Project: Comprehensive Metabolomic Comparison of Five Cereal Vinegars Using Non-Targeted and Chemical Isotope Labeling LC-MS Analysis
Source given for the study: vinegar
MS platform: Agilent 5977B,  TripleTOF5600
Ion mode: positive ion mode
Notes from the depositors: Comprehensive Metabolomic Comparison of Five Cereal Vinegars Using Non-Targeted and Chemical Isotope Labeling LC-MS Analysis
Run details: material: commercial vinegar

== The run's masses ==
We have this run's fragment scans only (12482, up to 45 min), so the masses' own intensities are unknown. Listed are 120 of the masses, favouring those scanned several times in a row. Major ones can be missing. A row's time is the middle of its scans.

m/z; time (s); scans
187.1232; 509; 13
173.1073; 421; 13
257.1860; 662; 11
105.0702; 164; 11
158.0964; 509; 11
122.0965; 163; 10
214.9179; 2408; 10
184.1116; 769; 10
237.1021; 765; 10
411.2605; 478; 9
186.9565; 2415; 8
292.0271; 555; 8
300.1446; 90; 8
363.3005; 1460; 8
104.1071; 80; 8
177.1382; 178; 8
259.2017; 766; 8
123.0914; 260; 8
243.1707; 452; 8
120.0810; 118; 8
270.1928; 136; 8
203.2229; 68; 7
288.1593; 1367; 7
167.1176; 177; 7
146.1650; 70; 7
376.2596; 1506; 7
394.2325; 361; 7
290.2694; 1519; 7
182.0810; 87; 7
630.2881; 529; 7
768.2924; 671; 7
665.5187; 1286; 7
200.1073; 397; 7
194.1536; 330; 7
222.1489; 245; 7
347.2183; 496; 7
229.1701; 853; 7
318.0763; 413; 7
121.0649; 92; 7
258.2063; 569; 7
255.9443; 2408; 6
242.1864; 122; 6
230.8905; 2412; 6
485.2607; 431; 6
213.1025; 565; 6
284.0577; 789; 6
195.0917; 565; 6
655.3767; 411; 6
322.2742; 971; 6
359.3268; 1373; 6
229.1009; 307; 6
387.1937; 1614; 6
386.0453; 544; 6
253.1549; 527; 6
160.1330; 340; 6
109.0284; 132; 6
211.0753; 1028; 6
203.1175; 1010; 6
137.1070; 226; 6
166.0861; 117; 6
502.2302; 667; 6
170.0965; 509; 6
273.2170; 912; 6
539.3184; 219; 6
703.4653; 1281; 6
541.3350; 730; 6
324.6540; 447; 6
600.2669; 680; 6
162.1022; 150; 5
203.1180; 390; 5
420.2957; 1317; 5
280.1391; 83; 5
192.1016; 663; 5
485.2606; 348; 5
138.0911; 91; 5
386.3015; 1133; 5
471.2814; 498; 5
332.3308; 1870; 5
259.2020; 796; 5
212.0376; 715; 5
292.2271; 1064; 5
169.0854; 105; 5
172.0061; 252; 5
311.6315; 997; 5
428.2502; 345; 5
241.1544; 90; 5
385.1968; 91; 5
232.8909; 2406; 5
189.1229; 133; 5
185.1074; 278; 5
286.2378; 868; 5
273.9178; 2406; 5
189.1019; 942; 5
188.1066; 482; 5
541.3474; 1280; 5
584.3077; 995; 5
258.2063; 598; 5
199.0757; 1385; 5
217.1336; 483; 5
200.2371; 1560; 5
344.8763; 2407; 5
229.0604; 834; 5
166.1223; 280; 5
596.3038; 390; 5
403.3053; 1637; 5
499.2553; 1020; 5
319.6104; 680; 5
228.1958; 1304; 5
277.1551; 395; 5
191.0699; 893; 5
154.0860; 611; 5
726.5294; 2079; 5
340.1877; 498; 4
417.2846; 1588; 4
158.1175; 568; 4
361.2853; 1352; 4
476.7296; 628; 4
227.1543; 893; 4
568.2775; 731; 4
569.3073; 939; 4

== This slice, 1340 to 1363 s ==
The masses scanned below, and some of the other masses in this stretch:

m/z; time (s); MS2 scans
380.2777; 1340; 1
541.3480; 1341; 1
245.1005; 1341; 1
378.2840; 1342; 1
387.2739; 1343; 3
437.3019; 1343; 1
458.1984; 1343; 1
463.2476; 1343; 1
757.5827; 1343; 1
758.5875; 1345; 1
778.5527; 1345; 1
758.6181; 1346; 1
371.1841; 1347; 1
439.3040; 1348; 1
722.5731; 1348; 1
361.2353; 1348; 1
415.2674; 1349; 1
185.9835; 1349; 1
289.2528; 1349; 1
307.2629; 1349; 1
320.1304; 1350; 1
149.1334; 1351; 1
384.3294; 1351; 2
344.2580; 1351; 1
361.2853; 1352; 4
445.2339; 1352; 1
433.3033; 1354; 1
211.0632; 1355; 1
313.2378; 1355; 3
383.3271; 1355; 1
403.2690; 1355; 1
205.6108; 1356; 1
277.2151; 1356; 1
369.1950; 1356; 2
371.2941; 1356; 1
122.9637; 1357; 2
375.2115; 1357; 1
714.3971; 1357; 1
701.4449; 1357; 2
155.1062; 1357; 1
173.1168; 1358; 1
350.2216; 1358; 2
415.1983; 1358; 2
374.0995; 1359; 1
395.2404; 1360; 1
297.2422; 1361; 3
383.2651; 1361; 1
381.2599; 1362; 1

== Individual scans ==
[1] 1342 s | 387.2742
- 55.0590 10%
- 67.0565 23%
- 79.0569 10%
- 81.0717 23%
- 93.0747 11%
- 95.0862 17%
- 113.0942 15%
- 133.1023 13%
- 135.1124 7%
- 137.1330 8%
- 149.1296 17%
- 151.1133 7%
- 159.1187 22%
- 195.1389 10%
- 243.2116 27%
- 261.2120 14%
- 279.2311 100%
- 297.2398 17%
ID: Small ions: 151.1133 C10H15O+, 137.1330 C10H17+, 135.1124 C5H15N2O2+, 133.1023 C10H13+, 95.0862 C7H11+. Formula: undetermined. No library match.

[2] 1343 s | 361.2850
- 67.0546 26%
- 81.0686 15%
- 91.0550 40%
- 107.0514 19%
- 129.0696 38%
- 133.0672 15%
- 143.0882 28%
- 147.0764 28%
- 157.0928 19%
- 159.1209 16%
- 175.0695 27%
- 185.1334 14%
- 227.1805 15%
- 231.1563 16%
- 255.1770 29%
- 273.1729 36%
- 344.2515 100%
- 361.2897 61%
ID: Small ions: 147.0764 C5H11N2O3+, 129.0696 C10H9+, 91.0550 C7H7+, 67.0546 C5H7+. Commonly read as 91.0550 (benzyl or tropylium), though other structures fit. Formula: undetermined. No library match.

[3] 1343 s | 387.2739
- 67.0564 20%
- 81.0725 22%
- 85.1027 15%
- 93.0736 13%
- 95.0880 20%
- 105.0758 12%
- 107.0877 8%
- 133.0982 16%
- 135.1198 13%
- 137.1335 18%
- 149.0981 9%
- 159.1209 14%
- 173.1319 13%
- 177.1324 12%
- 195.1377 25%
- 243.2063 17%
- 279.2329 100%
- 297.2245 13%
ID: Small ions: 137.1335 C10H17+. Formula: undetermined. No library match.

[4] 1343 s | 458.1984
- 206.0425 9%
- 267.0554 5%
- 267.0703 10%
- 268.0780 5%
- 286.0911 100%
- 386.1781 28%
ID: Formula candidates: C19H33NNaO10+, score 0.08. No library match.

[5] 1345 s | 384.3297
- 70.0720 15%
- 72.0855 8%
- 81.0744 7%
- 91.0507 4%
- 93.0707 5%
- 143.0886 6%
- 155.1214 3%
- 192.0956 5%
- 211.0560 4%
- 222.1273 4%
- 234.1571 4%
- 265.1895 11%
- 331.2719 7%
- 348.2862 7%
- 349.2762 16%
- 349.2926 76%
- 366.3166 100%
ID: Mass differences fit H2O + NH3 to 349.2926. Small ions: 93.0707 C7H9+. Formula: undetermined. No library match.

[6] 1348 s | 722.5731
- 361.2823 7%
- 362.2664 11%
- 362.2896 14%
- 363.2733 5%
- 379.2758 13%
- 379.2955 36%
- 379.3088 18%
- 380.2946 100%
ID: Formula candidates: C39H81NO8P+, score 0.18. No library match.

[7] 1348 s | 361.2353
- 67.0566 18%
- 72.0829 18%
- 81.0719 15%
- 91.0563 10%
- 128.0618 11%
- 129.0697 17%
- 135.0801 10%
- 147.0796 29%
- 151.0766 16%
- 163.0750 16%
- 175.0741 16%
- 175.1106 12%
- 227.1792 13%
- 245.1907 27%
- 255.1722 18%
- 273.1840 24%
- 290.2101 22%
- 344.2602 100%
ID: Small ions: 129.0697 C10H9+. Formula: undetermined. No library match.

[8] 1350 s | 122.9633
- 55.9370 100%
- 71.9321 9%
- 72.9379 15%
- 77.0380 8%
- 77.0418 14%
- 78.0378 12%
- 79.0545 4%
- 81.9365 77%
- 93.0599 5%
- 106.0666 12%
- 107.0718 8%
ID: Likely inorganic or metal-containing ion. Estimated probability 0.80.

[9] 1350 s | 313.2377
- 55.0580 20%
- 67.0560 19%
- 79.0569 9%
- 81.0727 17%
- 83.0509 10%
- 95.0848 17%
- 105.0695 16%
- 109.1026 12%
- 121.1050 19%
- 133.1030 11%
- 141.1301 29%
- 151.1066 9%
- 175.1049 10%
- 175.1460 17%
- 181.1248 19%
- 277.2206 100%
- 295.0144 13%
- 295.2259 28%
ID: Likely formula C18H32O4 ([M+H]+, ion C18H33O4+). Some main peaks are unassigned, so the spectrum may be mixed.

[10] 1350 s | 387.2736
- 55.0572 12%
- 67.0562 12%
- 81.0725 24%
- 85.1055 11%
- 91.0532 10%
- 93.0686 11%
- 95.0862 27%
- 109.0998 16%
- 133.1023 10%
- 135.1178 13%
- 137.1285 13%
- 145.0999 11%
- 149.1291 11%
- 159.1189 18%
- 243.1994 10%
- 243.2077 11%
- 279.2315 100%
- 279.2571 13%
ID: Small ions: 135.1178 C10H15+, 133.1023 C10H13+, 95.0862 C7H11+. Formula: undetermined. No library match.

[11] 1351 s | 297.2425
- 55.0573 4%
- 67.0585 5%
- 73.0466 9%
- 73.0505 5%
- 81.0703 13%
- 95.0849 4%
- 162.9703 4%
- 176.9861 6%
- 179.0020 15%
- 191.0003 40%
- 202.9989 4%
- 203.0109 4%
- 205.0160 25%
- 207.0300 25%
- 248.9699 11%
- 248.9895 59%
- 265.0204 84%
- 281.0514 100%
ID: Likely siloxane background ion. Estimated probability 0.95.

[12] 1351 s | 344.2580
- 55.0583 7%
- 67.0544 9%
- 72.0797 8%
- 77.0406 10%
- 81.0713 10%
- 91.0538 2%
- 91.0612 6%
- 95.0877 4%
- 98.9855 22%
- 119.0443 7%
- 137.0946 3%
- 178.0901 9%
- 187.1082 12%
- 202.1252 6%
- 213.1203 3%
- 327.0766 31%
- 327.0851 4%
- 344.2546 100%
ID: Small ions: 81.0713 C6H9+, 67.0544 C5H7+. Formula: undetermined. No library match.

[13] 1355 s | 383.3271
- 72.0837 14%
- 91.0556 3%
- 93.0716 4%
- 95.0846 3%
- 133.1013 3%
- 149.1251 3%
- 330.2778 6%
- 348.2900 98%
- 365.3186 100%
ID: Likely formula C22H42N2O3 ([M+H]+, ion C22H43N2O3+). Estimated probability 0.94.
Peak formulas, by exact mass:
- 365.3186 = C22H41N2O2+ (loss of H2O)
- 348.2900 = C22H38NO2+ (loss of H2O + NH3)
- 330.2778 = C22H36NO+ (loss of 2 H2O + NH3)

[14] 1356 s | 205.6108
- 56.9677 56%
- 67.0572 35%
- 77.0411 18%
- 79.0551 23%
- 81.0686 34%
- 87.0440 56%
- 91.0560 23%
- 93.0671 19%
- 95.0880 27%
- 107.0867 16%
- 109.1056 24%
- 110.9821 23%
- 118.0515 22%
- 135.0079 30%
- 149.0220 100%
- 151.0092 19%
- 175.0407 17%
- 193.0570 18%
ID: Formula: undetermined. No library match.

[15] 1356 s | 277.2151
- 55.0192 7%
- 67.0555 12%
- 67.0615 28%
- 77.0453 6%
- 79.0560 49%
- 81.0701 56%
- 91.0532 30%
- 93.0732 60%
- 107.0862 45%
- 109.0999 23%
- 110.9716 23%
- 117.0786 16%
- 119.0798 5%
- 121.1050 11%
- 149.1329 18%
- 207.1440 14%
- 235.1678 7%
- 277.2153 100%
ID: Tentative composition C18H29O2+. Another ion of the same compound would help confirm this.

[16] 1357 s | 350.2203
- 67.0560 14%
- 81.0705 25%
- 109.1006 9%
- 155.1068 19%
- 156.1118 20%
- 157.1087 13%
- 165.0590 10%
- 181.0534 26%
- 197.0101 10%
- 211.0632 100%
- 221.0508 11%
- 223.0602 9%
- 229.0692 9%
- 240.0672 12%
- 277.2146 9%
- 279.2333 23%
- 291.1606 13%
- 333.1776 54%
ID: Small ions: 81.0705 C6H9+. Formula: undetermined. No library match.

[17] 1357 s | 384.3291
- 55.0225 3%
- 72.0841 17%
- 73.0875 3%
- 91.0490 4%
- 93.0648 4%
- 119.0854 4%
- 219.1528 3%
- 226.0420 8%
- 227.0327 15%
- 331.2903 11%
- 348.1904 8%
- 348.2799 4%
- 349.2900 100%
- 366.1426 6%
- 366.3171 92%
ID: Tentative composition C22H43N2O3+. The selected precursor is its M+1 isotope peak.

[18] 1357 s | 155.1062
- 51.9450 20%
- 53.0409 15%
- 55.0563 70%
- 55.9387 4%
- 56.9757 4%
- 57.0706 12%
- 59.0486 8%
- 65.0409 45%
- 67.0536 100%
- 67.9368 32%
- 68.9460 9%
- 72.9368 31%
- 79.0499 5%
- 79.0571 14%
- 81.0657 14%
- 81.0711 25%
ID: Tentative composition C9H15O2+. Another ion of the same compound would help confirm this. Some main peaks are unassigned, so the spectrum may be mixed.

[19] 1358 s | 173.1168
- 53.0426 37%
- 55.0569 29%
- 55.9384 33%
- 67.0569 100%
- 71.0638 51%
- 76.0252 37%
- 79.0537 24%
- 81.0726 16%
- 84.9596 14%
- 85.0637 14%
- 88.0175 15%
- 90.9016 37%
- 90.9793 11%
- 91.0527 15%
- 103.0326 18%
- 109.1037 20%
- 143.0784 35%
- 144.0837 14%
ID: Tentative composition C9H17O3+. Some main peaks are unassigned, so the spectrum may be mixed.

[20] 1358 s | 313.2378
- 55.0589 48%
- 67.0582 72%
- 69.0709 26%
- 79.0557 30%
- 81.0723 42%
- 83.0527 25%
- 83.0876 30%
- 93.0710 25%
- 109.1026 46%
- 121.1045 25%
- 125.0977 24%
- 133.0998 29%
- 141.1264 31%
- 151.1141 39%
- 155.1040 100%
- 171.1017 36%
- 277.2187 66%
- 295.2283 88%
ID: Tentative composition C18H33O4+. A better scan would help confirm this. Some main peaks are unassigned, so the spectrum may be mixed.

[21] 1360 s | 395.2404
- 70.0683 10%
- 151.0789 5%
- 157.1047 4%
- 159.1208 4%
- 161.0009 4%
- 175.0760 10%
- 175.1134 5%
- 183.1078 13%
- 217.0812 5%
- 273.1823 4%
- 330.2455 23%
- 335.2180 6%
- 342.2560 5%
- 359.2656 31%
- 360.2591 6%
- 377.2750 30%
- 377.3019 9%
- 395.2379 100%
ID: Mass differences fit HCl to 359.2656. Formula: undetermined. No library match.

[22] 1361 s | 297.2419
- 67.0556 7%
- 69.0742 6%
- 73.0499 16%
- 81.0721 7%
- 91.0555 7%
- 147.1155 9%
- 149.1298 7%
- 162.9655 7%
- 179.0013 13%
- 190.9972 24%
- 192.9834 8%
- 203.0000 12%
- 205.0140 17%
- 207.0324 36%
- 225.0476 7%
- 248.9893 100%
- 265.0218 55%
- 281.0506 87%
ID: Likely siloxane background ion. Estimated probability 0.95.

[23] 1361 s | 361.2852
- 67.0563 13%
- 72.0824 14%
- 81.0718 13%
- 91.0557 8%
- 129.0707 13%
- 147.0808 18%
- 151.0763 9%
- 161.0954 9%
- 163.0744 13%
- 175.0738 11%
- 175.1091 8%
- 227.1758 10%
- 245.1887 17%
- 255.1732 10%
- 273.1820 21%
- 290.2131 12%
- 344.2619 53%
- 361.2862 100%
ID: Ion formula C22H37N2O2+; adduct and structure open. Estimated probability 0.96.
Peak formulas, by exact mass:
- 361.2862 = C22H37N2O2+ (precursor)
- 344.2619 = C22H34NO2+ (loss of NH3)
- 290.2131 = C18H28NO2+ (loss of C4H9N)
- 227.1758 = C12H23N2O2+
- 161.0954 = C11H13O+
- 151.0763 = C9H11O2+
- 147.0808 = C10H11O+
- 129.0707 = C10H9+

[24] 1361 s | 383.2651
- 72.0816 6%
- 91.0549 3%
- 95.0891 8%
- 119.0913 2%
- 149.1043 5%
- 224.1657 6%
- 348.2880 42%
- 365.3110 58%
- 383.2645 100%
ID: Small ions: 91.0549 C7H7+, 72.0816 C4H10N+. Formula: undetermined. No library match.

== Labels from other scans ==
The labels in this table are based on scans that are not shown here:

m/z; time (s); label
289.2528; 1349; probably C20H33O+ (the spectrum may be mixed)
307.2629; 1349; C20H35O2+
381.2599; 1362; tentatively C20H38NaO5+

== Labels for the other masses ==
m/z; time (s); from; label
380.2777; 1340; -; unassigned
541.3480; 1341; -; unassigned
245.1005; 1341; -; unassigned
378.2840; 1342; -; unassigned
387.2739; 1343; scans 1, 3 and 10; unassigned
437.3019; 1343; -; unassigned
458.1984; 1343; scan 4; unassigned
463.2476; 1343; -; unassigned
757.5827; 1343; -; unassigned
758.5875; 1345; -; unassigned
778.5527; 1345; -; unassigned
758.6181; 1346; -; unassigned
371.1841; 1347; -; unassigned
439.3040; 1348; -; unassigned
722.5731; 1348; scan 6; unassigned
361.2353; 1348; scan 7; unassigned
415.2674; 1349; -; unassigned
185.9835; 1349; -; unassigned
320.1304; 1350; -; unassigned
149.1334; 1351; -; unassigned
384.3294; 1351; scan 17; perhaps an isotope peak of C22H43N2O3+
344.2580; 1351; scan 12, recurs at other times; unassigned (perhaps background, or a peak's tail)
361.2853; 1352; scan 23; C22H37N2O2+
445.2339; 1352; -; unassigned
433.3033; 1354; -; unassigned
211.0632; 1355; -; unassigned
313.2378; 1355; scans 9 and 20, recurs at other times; probably C18H32O4 [M+H]+ (the spectrum may be mixed) (perhaps background, or a peak's tail)
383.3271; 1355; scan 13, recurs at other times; probably C22H42N2O3 [M+H]+ (perhaps background, or a peak's tail)
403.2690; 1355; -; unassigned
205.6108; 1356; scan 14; unassigned
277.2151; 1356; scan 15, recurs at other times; tentatively C18H29O2+ (perhaps background, or a peak's tail)
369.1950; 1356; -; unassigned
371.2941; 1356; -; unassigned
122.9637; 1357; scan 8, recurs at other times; probably an inorganic or metal-containing ion (perhaps background, or a peak's tail)
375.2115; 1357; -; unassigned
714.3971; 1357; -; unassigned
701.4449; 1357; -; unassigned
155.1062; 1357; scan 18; tentatively C9H15O2+ (the spectrum may be mixed)
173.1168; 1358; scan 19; tentatively C9H17O3+ (the spectrum may be mixed)
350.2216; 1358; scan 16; unassigned
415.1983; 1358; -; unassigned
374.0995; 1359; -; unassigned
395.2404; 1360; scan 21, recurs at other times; unassigned (perhaps background, or a peak's tail)
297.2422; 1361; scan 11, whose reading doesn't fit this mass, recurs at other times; unassigned (perhaps background, or a peak's tail)
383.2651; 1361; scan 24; unassigned